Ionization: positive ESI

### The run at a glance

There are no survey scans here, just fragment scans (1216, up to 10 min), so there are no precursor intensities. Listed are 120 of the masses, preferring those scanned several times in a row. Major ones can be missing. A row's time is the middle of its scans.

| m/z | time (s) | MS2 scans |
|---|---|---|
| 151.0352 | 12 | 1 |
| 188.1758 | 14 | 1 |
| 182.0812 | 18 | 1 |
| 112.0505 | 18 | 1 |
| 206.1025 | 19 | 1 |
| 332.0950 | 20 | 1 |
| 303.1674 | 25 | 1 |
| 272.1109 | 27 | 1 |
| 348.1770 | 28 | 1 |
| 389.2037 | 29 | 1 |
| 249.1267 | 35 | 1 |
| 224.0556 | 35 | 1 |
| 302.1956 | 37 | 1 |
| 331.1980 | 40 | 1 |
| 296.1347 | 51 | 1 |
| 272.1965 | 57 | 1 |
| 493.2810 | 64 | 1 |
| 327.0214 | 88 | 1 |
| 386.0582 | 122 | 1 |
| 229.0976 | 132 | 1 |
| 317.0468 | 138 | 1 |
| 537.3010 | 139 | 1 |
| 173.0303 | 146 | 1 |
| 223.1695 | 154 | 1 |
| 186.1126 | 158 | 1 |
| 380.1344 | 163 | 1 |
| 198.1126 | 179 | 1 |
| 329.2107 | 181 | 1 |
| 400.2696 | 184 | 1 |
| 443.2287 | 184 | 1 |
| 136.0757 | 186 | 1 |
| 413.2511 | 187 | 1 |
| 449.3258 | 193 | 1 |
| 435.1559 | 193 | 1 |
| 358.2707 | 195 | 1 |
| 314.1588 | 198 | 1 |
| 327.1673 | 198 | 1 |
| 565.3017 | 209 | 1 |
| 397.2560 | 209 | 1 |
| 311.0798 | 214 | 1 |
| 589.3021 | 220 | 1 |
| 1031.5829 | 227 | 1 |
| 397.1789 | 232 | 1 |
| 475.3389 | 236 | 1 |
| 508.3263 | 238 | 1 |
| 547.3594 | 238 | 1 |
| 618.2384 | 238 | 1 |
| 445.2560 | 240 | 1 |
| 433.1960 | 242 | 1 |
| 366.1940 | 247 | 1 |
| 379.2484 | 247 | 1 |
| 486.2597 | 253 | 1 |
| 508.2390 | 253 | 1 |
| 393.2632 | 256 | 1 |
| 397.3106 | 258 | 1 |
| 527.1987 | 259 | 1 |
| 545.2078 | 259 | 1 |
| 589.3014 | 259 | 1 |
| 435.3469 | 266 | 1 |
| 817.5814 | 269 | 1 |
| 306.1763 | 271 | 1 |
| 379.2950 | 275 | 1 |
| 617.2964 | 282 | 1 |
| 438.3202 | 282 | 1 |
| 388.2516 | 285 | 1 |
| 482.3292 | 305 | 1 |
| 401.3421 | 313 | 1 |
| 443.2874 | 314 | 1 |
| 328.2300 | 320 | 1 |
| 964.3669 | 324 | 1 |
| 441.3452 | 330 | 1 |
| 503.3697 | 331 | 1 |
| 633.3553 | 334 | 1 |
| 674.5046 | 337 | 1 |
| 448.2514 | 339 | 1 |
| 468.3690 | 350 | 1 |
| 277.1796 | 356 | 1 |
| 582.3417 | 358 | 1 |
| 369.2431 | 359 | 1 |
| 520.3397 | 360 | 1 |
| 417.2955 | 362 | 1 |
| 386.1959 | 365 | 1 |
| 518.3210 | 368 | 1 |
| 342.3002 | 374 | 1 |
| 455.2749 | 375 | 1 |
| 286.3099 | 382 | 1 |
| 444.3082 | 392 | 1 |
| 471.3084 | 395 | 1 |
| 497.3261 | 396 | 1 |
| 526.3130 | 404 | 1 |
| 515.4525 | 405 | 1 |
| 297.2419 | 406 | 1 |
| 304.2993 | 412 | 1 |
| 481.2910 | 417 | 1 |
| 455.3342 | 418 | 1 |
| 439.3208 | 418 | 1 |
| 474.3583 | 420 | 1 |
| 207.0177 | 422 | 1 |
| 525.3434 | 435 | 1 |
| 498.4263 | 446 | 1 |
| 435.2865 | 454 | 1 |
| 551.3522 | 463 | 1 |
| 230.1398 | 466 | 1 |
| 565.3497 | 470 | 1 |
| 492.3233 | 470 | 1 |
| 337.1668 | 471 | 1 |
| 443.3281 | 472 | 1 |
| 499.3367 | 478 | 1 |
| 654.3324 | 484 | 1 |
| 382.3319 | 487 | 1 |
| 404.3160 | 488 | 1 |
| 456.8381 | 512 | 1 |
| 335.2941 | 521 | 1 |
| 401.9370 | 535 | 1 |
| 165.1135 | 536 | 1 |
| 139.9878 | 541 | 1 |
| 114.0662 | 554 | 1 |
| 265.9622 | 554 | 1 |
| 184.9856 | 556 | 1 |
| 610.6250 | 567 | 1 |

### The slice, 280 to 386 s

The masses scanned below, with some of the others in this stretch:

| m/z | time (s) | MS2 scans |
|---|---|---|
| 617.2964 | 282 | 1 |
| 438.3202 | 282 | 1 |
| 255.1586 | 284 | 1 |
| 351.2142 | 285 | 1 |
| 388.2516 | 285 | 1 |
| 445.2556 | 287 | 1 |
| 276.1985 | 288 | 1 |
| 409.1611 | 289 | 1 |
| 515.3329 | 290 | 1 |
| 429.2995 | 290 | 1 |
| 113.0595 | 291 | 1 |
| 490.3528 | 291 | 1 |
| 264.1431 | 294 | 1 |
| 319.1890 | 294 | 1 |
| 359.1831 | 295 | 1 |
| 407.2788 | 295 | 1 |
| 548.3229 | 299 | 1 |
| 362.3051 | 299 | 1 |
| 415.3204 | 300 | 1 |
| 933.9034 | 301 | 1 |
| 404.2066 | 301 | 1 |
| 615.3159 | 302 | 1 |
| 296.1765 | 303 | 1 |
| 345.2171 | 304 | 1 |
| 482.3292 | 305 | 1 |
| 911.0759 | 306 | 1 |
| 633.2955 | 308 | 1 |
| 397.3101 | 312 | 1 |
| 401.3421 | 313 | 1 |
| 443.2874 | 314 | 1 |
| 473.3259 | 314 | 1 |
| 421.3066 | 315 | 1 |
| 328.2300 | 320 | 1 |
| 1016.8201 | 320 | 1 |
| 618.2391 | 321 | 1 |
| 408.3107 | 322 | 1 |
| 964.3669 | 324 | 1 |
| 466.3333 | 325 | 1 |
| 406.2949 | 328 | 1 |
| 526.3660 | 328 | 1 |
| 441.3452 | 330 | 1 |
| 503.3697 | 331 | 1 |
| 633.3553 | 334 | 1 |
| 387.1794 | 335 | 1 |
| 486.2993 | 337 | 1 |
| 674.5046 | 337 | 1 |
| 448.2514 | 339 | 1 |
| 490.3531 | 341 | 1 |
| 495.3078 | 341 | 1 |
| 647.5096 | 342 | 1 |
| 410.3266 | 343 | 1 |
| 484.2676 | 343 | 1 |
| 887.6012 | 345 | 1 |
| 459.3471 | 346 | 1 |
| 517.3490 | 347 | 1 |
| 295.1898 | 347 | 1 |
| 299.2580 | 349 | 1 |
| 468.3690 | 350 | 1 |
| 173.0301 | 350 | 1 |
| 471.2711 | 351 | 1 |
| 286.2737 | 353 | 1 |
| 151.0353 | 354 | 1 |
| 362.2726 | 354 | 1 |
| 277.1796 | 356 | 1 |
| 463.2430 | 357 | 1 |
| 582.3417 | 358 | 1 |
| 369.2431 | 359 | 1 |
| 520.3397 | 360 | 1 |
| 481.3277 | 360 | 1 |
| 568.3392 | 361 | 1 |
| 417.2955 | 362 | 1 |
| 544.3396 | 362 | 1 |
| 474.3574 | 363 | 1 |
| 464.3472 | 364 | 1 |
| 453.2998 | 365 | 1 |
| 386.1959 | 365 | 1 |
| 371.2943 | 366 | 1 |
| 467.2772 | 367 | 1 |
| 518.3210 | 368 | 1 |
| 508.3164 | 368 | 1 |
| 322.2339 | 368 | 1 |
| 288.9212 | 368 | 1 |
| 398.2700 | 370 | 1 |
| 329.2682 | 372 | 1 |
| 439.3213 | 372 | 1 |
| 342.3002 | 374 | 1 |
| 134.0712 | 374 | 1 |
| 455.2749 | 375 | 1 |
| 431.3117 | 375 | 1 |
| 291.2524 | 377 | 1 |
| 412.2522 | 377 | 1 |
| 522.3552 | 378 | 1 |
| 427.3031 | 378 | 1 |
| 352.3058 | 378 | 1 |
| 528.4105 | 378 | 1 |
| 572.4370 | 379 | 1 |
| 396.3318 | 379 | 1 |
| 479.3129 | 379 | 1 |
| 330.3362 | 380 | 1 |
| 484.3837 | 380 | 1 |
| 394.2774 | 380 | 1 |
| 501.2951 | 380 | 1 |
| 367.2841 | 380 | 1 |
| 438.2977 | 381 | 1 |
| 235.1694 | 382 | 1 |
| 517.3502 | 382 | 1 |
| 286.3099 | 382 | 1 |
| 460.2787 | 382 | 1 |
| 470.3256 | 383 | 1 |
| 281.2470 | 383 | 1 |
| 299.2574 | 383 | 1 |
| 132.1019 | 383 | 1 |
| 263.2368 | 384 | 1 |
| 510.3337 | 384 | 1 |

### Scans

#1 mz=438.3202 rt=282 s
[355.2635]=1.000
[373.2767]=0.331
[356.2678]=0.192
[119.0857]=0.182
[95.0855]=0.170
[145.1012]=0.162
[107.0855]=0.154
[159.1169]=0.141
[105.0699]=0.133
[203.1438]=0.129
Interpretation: Tentative composition C25H44NO5+.
Peaks:
95.0855 C7H11+
105.0699 C8H9+
107.0855 C8H11+
119.0857 C9H11+
145.1012 C11H13+
159.1169 C12H15+
203.1438 C14H19O+
355.2635 C24H35O2+

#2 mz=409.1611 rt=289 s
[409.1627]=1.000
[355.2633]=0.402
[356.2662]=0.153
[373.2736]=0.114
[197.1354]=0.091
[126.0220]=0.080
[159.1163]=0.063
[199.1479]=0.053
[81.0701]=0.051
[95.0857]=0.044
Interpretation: Tentative composition C22H26NaO6+.

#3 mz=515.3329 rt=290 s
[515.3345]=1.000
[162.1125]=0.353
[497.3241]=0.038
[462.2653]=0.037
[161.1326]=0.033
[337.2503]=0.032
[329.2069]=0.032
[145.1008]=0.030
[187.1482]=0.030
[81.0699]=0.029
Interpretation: Tentative composition C26H47N2O8+.
Ranked candidates for C26H46N2O8 [M+H]+:
CC1CCN2C(C)(CO)C(O)CCC2(C)C12CCC(CO)(CC(=O)OC(CC(=O)[O-])C[N+](C)(C)C)O2 (in silico), p=0.11
not listed, p=0.89
Peaks:
81.0699 C6H9+
145.1008 C11H13+
161.1326 C12H17+
162.1125 C7H16NO3+
187.1482 C14H19+
329.2069 C16H29N2O5+
337.2503 C19H33N2O3+
497.3241 C26H45N2O7+ (loss of H2O)
515.3345 C26H47N2O8+ precursor

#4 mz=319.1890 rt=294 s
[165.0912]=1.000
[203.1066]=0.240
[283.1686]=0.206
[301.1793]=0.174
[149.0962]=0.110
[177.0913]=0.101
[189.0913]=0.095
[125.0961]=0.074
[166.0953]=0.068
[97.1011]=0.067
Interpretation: C19H27O4+; most likely C19H26O4 as [M+H]+. No structure assigned.
Ranked candidates for C19H26O4 [M+H]+:
Cc1c(C)c2c(c(C)c1O)C=CC(C)(CCCC(C)C(=O)O)O2 (in silico), p=0.12
not listed, p=0.88
Peaks:
97.1011 C7H13+
125.0961 C8H13O+
149.0962 C10H13O+
165.0912 C10H13O2+
177.0913 C11H13O2+
189.0913 C12H13O2+
203.1066 C13H15O2+
283.1686 C19H23O2+ (loss of 2 H2O)
301.1793 C19H25O3+ (loss of H2O)

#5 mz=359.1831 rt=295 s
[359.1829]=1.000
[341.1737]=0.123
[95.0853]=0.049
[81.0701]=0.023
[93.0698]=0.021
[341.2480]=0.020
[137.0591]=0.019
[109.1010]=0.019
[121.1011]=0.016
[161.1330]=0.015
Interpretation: C19H28NaO5+; most likely C19H28O5 as [M+Na]+. No structure assigned.
Peaks:
81.0701 C6H9+
93.0698 C7H9+
95.0853 C7H11+
109.1010 C8H13+
121.1011 C9H13+
137.0591 C8H9O2+
161.1330 C12H17+
341.1737 C19H26NaO4+ (loss of H2O)
359.1829 C19H28NaO5+ precursor

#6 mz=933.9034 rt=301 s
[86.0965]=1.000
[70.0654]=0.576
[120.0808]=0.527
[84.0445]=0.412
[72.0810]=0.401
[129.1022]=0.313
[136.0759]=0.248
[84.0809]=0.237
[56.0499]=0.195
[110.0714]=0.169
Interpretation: Low-mass fragments fit 136.0759 C8H10NO+, 120.0808 C8H10N+, 110.0714 C5H8N3+, 86.0965 C5H12N+, 84.0809 C5H10N+, 84.0445 C4H6NO+, 72.0810 C4H10N+, 70.0654 C4H8N+, 56.0499 C3H6N+. Formula: undetermined. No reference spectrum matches.

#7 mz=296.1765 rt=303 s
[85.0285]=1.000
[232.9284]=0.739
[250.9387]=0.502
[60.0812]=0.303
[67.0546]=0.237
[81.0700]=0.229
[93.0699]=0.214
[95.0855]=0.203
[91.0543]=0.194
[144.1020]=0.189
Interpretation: Low-mass fragments fit 95.0855 C7H11+, 93.0699 C7H9+, 91.0543 C7H7+, 85.0285 C4H5O2+, 81.0700 C6H9+, 67.0546 C5H7+, 60.0812 C3H10N+. Formula: undetermined. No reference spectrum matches.

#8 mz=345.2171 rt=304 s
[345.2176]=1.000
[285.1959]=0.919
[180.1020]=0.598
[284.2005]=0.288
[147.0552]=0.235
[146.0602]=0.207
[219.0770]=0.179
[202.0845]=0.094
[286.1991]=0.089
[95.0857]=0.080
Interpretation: C20H29N2O3+; most likely C20H28N2O3 as [M+H]+. No structure assigned. A better scan would help confirm this.
Peaks:
95.0857 C7H11+
146.0602 C9H8NO+
147.0552 C8H7N2O+
180.1020 C10H14NO2+
219.0770 C11H11N2O3+
284.2005 C19H26NO+ (loss of CH3NO2)
285.1959 C18H25N2O+ (loss of C2H4O2)
345.2176 C20H29N2O3+ precursor

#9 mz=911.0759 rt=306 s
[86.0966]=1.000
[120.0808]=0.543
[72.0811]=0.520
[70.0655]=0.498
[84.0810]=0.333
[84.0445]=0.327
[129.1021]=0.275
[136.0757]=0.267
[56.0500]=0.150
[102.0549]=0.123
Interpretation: Low-mass fragments fit 136.0757 C8H10NO+, 120.0808 C8H10N+, 102.0549 C4H8NO2+, 86.0966 C5H12N+, 84.0810 C5H10N+, 84.0445 C4H6NO+, 72.0811 C4H10N+, 70.0655 C4H8N+, 56.0500 C3H6N+. Formula: undetermined. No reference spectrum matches.

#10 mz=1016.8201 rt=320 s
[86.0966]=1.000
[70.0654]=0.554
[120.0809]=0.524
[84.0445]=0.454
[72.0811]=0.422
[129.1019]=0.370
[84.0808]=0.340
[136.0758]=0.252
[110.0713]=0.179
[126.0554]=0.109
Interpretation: Low-mass fragments fit 136.0758 C8H10NO+, 126.0554 C6H8NO2+, 120.0809 C8H10N+, 110.0713 C5H8N3+, 86.0966 C5H12N+, 84.0808 C5H10N+, 84.0445 C4H6NO+, 72.0811 C4H10N+, 70.0654 C4H8N+. Formula: undetermined. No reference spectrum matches.

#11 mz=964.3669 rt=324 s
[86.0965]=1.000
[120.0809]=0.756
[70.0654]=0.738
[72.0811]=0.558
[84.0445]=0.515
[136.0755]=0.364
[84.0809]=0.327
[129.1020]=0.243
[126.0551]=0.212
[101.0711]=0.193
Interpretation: Low-mass fragments fit 126.0551 C6H8NO2+, 120.0809 C8H10N+, 101.0711 C4H9N2O+, 86.0965 C5H12N+, 84.0809 C5H10N+, 84.0445 C4H6NO+, 72.0811 C4H10N+, 70.0654 C4H8N+. Formula: undetermined. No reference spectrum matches.

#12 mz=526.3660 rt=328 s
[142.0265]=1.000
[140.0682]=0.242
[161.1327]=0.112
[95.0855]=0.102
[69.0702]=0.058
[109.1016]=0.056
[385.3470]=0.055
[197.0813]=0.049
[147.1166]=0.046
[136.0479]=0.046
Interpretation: Low-mass fragments fit 161.1327 C12H17+, 109.1016 C8H13+, 95.0855 C7H11+, 69.0702 C5H9+. Formula: undetermined. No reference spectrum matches.

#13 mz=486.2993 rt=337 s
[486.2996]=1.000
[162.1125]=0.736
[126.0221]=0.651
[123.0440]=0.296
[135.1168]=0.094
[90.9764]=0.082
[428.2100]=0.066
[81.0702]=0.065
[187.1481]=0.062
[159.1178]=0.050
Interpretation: Low-mass fragments fit 135.1168 C10H15+, 123.0440 C7H7O2+, 81.0702 C6H9+. Candidate ion formulas, none certain: C24H44N3O5S+ 0.27. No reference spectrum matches.

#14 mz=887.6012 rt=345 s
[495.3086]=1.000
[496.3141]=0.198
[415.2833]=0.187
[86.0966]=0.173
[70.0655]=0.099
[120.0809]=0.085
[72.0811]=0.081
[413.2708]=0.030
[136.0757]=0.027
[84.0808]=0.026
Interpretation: Low-mass fragments fit 120.0809 C8H10N+, 86.0966 C5H12N+, 72.0811 C4H10N+, 70.0655 C4H8N+. Formula: undetermined. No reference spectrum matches.

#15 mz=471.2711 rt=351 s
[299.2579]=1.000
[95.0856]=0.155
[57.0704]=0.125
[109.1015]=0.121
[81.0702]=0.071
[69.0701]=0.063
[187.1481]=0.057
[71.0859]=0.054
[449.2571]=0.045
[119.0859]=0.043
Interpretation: Likely the lipid LPG 15:0 (C21H43O9P, [M+H]+).
Peaks:
57.0704 C4H9+
69.0701 C5H9+
71.0859 C5H11+
81.0702 C6H9+
95.0856 C7H11+
109.1015 C8H13+
119.0859 C9H11+
187.1481 C14H19+
299.2579 C18H35O3+

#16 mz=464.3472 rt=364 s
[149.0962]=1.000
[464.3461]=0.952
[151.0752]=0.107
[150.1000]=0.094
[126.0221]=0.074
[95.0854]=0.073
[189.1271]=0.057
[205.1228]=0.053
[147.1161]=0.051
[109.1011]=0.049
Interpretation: Candidate ion formulas, none certain: C26H46N3O4+ 0.51. The first would be C26H45N3O4 as [M+H]+. If C26H46N3O4+: assigned ions: 205.1228 C13H17O2+, 189.1271 C13H17O+, 151.0752 C9H11O2+, 149.0962 C10H13O+, 147.1161 C11H15+, 109.1011 C8H13+, 95.0854 C7H11+. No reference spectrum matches.

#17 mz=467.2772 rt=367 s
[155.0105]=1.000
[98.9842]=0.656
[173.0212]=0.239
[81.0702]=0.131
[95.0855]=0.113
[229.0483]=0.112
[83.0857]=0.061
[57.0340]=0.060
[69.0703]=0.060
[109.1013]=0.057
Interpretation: Composition C22H44O8P+; not identified further. Likely class: Glycerophospholipids.
Peaks:
57.0340 C3H5O+
69.0703 C5H9+
81.0702 C6H9+
83.0857 C6H11+
95.0855 C7H11+
98.9842 H4O4P+
109.1013 C8H13+
155.0105 C3H8O5P+
173.0212 C3H10O6P+
229.0483 C6H14O7P+

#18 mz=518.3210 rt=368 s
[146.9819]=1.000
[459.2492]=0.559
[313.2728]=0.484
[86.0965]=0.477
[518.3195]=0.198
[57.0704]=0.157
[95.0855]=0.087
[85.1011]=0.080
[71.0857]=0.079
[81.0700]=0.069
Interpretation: Likely the lipid LPC 16:0 (C24H50NO7P, [M+Na]+).
Peaks:
57.0704 C4H9+
71.0857 C5H11+
81.0700 C6H9+
85.1011 C6H13+
86.0965 C5H12N+
95.0855 C7H11+
146.9819 C2H5NaO4P+
313.2728 C19H37O3+
459.2492 C21H41NaO7P+ (loss of C3H9N)
518.3195 C24H50NNaO7P+ precursor

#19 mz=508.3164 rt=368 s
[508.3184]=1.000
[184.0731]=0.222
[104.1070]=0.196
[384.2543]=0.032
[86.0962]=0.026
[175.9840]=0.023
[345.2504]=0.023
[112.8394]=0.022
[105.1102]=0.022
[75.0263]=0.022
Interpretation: Tentative composition C26H48NNaO5P+. Another ion of the same compound would help confirm this.
Peaks:
86.0962 C5H12N+
104.1070 C5H14NO+
508.3184 C26H48NNaO5P+ precursor

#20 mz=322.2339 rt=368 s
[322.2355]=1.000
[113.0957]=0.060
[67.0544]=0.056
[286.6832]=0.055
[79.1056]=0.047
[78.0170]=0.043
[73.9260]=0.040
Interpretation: Tentative composition C17H33NNaO3+. Another ion of the same compound would help confirm this.

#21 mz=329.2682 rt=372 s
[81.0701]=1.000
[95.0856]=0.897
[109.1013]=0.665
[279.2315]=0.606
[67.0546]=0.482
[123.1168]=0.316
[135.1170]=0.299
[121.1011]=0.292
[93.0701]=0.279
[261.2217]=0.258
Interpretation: C19H37O4+; most likely C19H36O4 as [M+H]+. No structure assigned.
Peaks:
67.0546 C5H7+
81.0701 C6H9+
93.0701 C7H9+
95.0856 C7H11+
109.1013 C8H13+
121.1011 C9H13+
123.1168 C9H15+
135.1170 C10H15+
261.2217 C18H29O+
279.2315 C18H31O2+

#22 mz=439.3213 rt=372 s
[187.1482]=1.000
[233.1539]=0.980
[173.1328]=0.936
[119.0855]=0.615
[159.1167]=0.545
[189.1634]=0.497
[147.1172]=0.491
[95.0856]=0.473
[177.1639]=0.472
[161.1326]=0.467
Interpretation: Level 3: related to the [M+H-H2O]+ ion of a known compound, CC(=CCCC(C)C1CCC2(C)C3=CCC4C(C)(C)C(=O)CCC4(C)C3CCC12C)C(=O)O, with +O -CH2 (+1.9793 Da). Ion formula C29H43O3+. Treat the relationship as a lead only.
Peaks:
95.0856 C7H11+
119.0855 C9H11+
147.1172 C11H15+
159.1167 C12H15+
161.1326 C12H17+
173.1328 C13H17+
187.1482 C14H19+
189.1634 C14H21+

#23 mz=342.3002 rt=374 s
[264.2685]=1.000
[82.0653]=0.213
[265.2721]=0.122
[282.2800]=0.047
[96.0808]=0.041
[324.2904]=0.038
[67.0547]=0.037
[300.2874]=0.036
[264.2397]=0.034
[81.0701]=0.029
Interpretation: [M+H]+ of Cer 20:1;O2, C20H39NO3.
Peaks:
82.0653 C5H8N+
96.0808 C6H10N+
264.2685 C18H34N+ (loss of C2H6O3)
282.2800 C18H36NO+ (loss of C2H4O2)

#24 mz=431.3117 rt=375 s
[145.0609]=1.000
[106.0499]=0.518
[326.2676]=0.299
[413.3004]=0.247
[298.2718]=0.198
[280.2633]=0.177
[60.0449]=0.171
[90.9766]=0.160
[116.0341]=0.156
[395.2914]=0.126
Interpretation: C22H43N2O6+; most likely C22H42N2O6 as [M+H]+. No structure assigned. Likely class: Carboxylic acids and derivatives.
Peaks:
60.0449 C2H6NO+
106.0499 C3H8NO3+
116.0341 C4H6NO3+
145.0609 C5H9N2O3+
280.2633 C18H34NO+
326.2676 C19H36NO3+
395.2914 C22H39N2O4+ (loss of 2 H2O)
413.3004 C22H41N2O5+ (loss of H2O)

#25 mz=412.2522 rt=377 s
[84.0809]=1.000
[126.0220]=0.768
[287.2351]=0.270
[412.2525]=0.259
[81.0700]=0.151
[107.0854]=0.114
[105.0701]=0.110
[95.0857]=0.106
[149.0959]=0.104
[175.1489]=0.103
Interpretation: Tentatively the lipid FA 20:4 amide of taurine (C22H37NO4S, [M+H]+). A better scan would help confirm this.
Peaks:
81.0700 C6H9+
84.0809 C5H10N+
95.0857 C7H11+
105.0701 C8H9+
107.0854 C8H11+
126.0220 C2H8NO3S+
149.0959 C10H13O+
175.1489 C13H19+
412.2525 C22H38NO4S+ precursor

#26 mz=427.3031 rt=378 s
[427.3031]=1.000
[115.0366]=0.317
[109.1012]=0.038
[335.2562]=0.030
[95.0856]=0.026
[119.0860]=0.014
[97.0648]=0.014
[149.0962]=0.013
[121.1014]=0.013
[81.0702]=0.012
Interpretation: Composition C22H44NaO6+; not identified further. A better scan would help confirm this.
Peaks:
95.0856 C7H11+
97.0648 C6H9O+
109.1012 C8H13+
115.0366 C3H8NaO3+
119.0860 C9H11+
121.1014 C9H13+
149.0962 C10H13O+
335.2562 C19H36NaO3+ (loss of C3H8O3)
427.3031 C22H44NaO6+ precursor

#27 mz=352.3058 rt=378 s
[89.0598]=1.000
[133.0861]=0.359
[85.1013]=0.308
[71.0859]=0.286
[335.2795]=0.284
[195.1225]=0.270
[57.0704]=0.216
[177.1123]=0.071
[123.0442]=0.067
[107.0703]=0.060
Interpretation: [M+NH4]+ of C18H38O5; a weak lead is 2-[2-[2-(2-decoxyethoxy)ethoxy]ethoxy]ethanol, CCCCCCCCCCOCCOCCOCCOCCO or something close to it. Likely class: Organooxygen compounds.
Peaks:
57.0704 C4H9+
71.0859 C5H11+
85.1013 C6H13+
107.0703 C4H11O3+
195.1225 C8H19O5+
335.2795 C18H39O5+ (loss of NH3)

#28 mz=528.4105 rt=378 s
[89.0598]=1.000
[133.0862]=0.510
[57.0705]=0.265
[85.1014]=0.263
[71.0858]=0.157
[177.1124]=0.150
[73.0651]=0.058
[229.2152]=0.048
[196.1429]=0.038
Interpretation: Likely CCCCCCCCCCOCCOCCOCCOCCOCCOCCOCCOCCO or a close isomer (C26H54O9, [M+NH4]+). Likely class: Organooxygen compounds.
Peaks:
57.0705 C4H9+
71.0858 C5H11+
73.0651 C4H9O+
85.1014 C6H13+
89.0598 C4H9O2+
133.0862 C6H13O3+
177.1124 C8H17O4+
229.2152 C14H29O2+

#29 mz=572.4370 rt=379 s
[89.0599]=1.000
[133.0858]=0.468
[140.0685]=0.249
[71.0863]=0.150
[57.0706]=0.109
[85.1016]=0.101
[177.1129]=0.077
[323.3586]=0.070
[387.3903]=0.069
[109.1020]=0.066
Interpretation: [M+NH4]+ of C28H58O10; a weak lead is CCCCCCCCCCOCCOCCOCCOCCOCCOCCOCCOCCOCCO or something close to it. Likely class: Organooxygen compounds.
Peaks:
57.0706 C4H9+
71.0863 C5H11+
85.1016 C6H13+
89.0599 C4H9O2+
109.1020 C8H13+
133.0858 C6H13O3+
177.1129 C8H17O4+

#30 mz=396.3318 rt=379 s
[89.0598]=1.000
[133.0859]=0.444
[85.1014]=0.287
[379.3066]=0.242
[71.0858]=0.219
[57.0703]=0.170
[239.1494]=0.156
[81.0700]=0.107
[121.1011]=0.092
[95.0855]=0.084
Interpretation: [M+NH4]+ of C20H42O6; a weak lead is 2-[2-[2-[2-(2-decoxyethoxy)ethoxy]ethoxy]ethoxy]ethanol, CCCCCCCCCCOCCOCCOCCOCCOCCO or something close to it. Likely class: Organooxygen compounds.
Peaks:
57.0703 C4H9+
71.0858 C5H11+
81.0700 C6H9+
85.1014 C6H13+
89.0598 C4H9O2+
95.0855 C7H11+
121.1011 C9H13+
133.0859 C6H13O3+
239.1494 C10H23O6+
379.3066 C20H43O6+ (loss of NH3)

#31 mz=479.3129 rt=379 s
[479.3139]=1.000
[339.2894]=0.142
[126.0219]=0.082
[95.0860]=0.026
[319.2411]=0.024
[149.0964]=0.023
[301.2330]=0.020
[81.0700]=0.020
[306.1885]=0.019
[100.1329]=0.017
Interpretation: Tentative composition C24H48O7P+. Another ion of the same compound would help confirm this.
Peaks:
81.0700 C6H9+
95.0860 C7H11+
149.0964 C10H13O+
319.2411 C17H36O3P+
339.2894 C21H39O3+
479.3139 C24H48O7P+ precursor

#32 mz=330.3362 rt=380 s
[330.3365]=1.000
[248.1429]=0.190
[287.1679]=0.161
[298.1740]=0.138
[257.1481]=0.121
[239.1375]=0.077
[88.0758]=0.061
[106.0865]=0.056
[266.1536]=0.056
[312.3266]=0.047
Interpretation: Tentative composition C20H44NO2+.

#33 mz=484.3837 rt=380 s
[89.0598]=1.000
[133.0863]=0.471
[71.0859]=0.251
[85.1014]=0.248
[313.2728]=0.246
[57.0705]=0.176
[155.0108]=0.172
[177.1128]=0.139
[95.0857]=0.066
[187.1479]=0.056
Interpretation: [M+NH4]+ of C24H50O8; a weak lead is CCCCCCCCCCOCCOCCOCCOCCOCCOCCOCCO or something close to it. Likely class: Organooxygen compounds.
Peaks:
57.0705 C4H9+
71.0859 C5H11+
85.1014 C6H13+
89.0598 C4H9O2+
95.0857 C7H11+
133.0863 C6H13O3+
177.1128 C8H17O4+
187.1479 C14H19+

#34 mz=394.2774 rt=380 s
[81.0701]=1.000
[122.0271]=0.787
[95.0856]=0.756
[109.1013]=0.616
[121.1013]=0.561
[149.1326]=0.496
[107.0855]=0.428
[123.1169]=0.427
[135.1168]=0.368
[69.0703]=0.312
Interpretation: Tentatively S-geranylgeranyl-cysteine, CC(C)=CCCC(C)=CCCC(C)=CCCC(C)=CCSCC(N)C(=O)O (C23H39NO2S, [M+H]+).
Ranked candidates for C23H39NO2S [M+H]+:
S-geranylgeranyl-cysteine, CC(C)=CCCC(C)=CCCC(C)=CCCC(C)=CCSCC(N)C(=O)O, p=0.59
CC(C)=CCCC(C)=CCC(C=C(C)CCC=C(C)C)SCC(N)C(=O)O, p=0.06
CC(C)=CCCC(C)=CCCC(C)=CCCC(C)=CCNC(CS)C(=O)O, p=0.05
CC(C)=CCCC(C)=CCCC(C)=CCCC(C)=CCOC(=O)C(N)CS, p=0.03
not listed, p=0.27
Peaks:
69.0703 C5H9+
81.0701 C6H9+
95.0856 C7H11+
107.0855 C8H11+
109.1013 C8H13+
121.1013 C9H13+
122.0271 C3H8NO2S+
123.1169 C9H15+
135.1168 C10H15+
149.1326 C11H17+

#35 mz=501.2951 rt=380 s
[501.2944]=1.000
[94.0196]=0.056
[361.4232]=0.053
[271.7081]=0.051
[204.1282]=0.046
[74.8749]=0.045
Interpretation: Tentative composition C24H47NaO7P+. Another ion of the same compound would help confirm this.

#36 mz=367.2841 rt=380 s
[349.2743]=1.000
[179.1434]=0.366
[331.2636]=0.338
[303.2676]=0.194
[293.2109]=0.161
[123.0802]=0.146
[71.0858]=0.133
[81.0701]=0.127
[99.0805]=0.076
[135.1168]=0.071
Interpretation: C22H39O4+; most likely C22H38O4 as [M+H]+. No structure assigned.
Peaks:
71.0858 C5H11+
81.0701 C6H9+
99.0805 C6H11O+
123.0802 C8H11O+
135.1168 C10H15+
179.1434 C12H19O+
293.2109 C18H29O3+ (loss of C4H10O)
303.2676 C21H35O+ (loss of CH2O2 + H2O)
331.2636 C22H35O2+ (loss of 2 H2O)
349.2743 C22H37O3+ (loss of H2O)

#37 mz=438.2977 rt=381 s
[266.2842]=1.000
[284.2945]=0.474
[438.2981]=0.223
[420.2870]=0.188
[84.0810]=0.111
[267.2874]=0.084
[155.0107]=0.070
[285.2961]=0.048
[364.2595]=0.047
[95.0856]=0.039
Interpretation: C21H44NO6P, seen as [M+H]+: LPE O-16:1. (ether lysophosphatidylethanolamine).
Peaks:
84.0810 C5H10N+
95.0856 C7H11+
155.0107 C3H8O5P+
266.2842 C18H36N+
284.2945 C18H38NO+
364.2595 C18H39NO4P+ (loss of C3H6O2)
420.2870 C21H43NO5P+ (loss of H2O)
438.2981 C21H45NO6P+ precursor

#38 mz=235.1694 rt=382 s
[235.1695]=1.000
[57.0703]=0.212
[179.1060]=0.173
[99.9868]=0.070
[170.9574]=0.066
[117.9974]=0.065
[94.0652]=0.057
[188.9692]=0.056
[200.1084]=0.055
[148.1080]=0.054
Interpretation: Composition C15H23O2+; not identified further.

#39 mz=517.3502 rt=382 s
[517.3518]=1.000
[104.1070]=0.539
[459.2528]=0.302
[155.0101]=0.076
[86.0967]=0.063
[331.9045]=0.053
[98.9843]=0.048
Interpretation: Low-mass fragments fit 104.1070 C5H14NO+, 86.0967 C5H12N+. Formula: undetermined. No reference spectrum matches.

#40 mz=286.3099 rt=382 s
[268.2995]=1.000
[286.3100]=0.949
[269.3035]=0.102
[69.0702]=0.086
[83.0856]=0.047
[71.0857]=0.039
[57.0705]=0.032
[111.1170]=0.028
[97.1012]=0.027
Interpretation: [M+H]+ of C18H39NO; a weak lead is 1-aminooctadecan-4-ol, CCCCCCCCCCCCCCC(O)CCCN or something close to it.
Peaks:
69.0702 C5H9+
83.0856 C6H11+
268.2995 C18H38N+ (loss of H2O)
286.3100 C18H40NO+ precursor

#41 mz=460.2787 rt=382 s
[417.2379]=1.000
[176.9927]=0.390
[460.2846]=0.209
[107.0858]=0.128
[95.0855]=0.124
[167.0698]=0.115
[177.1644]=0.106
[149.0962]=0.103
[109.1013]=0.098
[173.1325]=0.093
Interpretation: Elutes with scan 37, and together they fit one molecule, C21H44NO6P, as [M+H]+ there and [M+Na]+ here. Likely the lipid LPE O-16:1 (C21H44NO6P, [M+Na]+).
Peaks:
95.0855 C7H11+
107.0858 C8H11+
109.1013 C8H13+
149.0962 C10H13O+
167.0698 C9H11O3+
173.1325 C13H17+
176.9927 C3H7NaO5P+
177.1644 C13H21+
417.2379 C19H39NaO6P+ (loss of C2H5N)
460.2846 C21H44NNaO6P+ precursor

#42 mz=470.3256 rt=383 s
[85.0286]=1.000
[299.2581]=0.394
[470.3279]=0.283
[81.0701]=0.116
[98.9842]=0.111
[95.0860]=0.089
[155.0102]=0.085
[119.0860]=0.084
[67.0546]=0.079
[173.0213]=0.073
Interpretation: Composition C29H44NO4+; not identified further. Likely class: Fatty Acyls.
Peaks:
67.0546 C5H7+
81.0701 C6H9+
85.0286 C4H5O2+
95.0860 C7H11+
119.0860 C9H11+
299.2581 C18H35O3+
470.3279 C29H44NO4+ precursor

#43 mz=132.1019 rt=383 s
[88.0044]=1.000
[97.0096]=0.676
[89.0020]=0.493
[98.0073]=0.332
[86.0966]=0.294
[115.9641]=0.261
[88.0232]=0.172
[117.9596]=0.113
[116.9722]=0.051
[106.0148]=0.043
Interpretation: Composition C6H14NO2+; not identified further. Much of the strong signal is not assigned to this ion.

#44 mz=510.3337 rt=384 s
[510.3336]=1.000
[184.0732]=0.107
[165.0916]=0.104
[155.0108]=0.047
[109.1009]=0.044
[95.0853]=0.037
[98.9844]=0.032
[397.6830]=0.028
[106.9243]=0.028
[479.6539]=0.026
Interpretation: Low-mass fragments fit 165.0916 C10H13O2+, 109.1009 C8H13+, 95.0853 C7H11+. Formula: undetermined. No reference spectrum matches.

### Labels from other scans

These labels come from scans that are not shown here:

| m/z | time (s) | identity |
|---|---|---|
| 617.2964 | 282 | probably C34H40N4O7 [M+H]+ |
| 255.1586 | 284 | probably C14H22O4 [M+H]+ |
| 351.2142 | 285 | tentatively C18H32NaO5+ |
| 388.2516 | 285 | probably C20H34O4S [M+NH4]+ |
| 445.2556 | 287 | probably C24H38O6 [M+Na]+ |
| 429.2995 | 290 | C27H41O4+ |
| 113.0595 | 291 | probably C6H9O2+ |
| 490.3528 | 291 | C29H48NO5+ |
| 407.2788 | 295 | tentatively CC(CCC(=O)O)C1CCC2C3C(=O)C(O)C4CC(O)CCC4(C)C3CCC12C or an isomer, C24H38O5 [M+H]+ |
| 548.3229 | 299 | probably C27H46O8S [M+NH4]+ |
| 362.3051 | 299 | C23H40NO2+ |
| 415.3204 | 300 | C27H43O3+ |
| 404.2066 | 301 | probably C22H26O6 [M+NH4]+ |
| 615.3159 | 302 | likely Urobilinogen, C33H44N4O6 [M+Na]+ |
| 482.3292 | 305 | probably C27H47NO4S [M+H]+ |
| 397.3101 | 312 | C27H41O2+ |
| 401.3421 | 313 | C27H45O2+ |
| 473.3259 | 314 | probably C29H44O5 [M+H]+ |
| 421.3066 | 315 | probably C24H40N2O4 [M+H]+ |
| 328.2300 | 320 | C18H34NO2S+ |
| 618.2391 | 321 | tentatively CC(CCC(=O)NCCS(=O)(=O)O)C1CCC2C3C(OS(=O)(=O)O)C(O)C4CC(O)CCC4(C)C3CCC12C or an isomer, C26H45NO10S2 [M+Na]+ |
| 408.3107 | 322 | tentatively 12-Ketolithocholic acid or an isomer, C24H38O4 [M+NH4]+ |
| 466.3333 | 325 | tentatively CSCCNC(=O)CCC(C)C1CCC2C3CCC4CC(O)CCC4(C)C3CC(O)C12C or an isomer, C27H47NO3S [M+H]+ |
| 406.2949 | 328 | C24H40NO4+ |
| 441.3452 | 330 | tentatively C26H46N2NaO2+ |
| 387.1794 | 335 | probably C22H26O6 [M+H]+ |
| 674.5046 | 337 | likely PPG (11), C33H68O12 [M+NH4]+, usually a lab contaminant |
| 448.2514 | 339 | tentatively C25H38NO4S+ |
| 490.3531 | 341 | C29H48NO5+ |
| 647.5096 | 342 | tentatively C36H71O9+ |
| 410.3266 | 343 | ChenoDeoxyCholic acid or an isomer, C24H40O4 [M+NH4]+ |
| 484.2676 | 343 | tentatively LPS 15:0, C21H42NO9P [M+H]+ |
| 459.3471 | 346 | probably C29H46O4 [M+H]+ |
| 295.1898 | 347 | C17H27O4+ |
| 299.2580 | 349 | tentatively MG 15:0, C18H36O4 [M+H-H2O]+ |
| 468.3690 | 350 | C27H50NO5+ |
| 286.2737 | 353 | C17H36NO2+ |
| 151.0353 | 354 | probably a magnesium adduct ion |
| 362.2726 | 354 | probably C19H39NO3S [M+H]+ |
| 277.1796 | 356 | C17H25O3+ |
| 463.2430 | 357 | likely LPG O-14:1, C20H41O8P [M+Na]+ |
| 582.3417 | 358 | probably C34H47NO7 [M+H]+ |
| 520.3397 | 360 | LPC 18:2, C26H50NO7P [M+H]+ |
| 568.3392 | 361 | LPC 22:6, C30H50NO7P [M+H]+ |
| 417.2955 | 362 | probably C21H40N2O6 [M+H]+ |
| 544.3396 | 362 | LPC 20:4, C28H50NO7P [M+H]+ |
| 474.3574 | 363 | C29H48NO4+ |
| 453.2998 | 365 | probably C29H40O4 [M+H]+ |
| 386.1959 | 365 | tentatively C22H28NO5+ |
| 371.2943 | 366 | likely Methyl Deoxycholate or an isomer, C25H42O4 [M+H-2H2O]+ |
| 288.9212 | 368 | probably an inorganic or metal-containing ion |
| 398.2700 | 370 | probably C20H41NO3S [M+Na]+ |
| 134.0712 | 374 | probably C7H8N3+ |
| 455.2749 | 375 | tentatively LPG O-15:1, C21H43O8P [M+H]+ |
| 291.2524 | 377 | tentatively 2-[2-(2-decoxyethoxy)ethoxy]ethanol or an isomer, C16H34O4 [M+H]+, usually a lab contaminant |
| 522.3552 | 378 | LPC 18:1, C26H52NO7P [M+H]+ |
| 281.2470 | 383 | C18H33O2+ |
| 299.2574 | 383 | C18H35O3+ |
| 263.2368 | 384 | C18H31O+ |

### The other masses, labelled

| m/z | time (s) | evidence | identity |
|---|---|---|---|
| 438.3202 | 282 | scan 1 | tentatively C25H44NO5+ |
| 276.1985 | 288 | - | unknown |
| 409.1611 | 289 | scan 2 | tentatively C22H26NaO6+ |
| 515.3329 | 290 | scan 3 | tentatively C26H47N2O8+ |
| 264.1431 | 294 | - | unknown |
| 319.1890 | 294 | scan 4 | probably C19H26O4 [M+H]+ |
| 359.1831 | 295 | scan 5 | probably C19H28O5 [M+Na]+ |
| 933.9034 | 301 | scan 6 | unknown |
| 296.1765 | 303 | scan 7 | unknown |
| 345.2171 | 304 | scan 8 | probably C20H28N2O3 [M+H]+ |
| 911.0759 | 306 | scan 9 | unknown |
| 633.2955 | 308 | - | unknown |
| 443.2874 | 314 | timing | probably [M+Na]+ of the molecule that gives 421.3066 (C24H40N2O4) |
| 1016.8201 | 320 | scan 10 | unknown |
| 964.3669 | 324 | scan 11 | unknown |
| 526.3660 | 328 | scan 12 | unknown |
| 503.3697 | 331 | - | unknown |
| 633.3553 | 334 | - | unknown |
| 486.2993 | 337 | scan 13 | unknown |
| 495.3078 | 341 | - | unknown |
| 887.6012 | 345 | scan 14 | unknown |
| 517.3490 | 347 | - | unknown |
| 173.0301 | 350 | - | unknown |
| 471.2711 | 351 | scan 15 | likely LPG 15:0, C21H43O9P [M+H]+ |
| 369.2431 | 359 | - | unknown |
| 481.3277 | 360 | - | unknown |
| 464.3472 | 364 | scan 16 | unknown |
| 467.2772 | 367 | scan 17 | C22H44O8P+ |
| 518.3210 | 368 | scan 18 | likely LPC 16:0, C24H50NO7P [M+Na]+ |
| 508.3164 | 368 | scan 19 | tentatively C26H48NNaO5P+ |
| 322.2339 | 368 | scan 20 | tentatively C17H33NNaO3+ |
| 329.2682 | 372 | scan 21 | probably C19H36O4 [M+H]+ |
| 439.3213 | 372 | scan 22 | C29H43O3+ |
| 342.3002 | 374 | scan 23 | Cer 20:1;O2, C20H39NO3 [M+H]+ |
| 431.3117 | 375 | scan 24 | probably C22H42N2O6 [M+H]+ |
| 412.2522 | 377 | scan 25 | tentatively FA 20:4 amide of taurine, C22H37NO4S [M+H]+ |
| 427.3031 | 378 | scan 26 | probably C22H44NaO6+ |
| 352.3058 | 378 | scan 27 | tentatively 2-[2-[2-(2-decoxyethoxy)ethoxy]ethoxy]ethanol or an isomer, C18H38O5 [M+NH4]+, usually a lab contaminant |
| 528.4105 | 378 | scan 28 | likely CCCCCCCCCCOCCOCCOCCOCCOCCOCCOCCOCCO or an isomer, C26H54O9 [M+NH4]+, usually a lab contaminant |
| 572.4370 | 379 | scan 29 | tentatively CCCCCCCCCCOCCOCCOCCOCCOCCOCCOCCOCCOCCO or an isomer, C28H58O10 [M+NH4]+, usually a lab contaminant |
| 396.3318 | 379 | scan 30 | tentatively 2-[2-[2-[2-(2-decoxyethoxy)ethoxy]ethoxy]ethoxy]ethanol or an isomer, C20H42O6 [M+NH4]+, usually a lab contaminant |
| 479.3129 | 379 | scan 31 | tentatively C24H48O7P+ |
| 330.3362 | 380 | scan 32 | tentatively C20H44NO2+ |
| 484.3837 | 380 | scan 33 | tentatively CCCCCCCCCCOCCOCCOCCOCCOCCOCCOCCO or an isomer, C24H50O8 [M+NH4]+, usually a lab contaminant |
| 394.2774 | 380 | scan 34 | tentatively S-geranylgeranyl-cysteine, C23H39NO2S [M+H]+ |
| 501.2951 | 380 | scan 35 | tentatively C24H47NaO7P+ |
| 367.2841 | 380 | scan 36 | probably C22H38O4 [M+H]+ |
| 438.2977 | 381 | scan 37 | putatively LPE O-16:1, C21H44NO6P [M+H]+ |
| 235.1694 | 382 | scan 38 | probably C15H23O2+ |
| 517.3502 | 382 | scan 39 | unknown |
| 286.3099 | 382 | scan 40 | tentatively 1-aminooctadecan-4-ol or an isomer, C18H39NO [M+H]+ |
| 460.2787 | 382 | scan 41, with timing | probably [M+Na]+ of the molecule that gives 438.2977 (putatively LPE O-16:1) |
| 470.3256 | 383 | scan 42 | C29H44NO4+ |
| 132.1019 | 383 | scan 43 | probably C6H14NO2+ (the spectrum may be mixed) |
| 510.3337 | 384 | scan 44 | unknown |

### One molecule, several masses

- At 315 s, 2 masses probably come from one molecule, C24H40N2O4: 421.3066 [M+H]+ and 443.2874 [M+Na]+.
- At 381 s, 2 masses probably come from one molecule, putatively LPE O-16:1 (C21H44NO6P): 438.2977 [M+H]+ and 460.2787 [M+Na]+.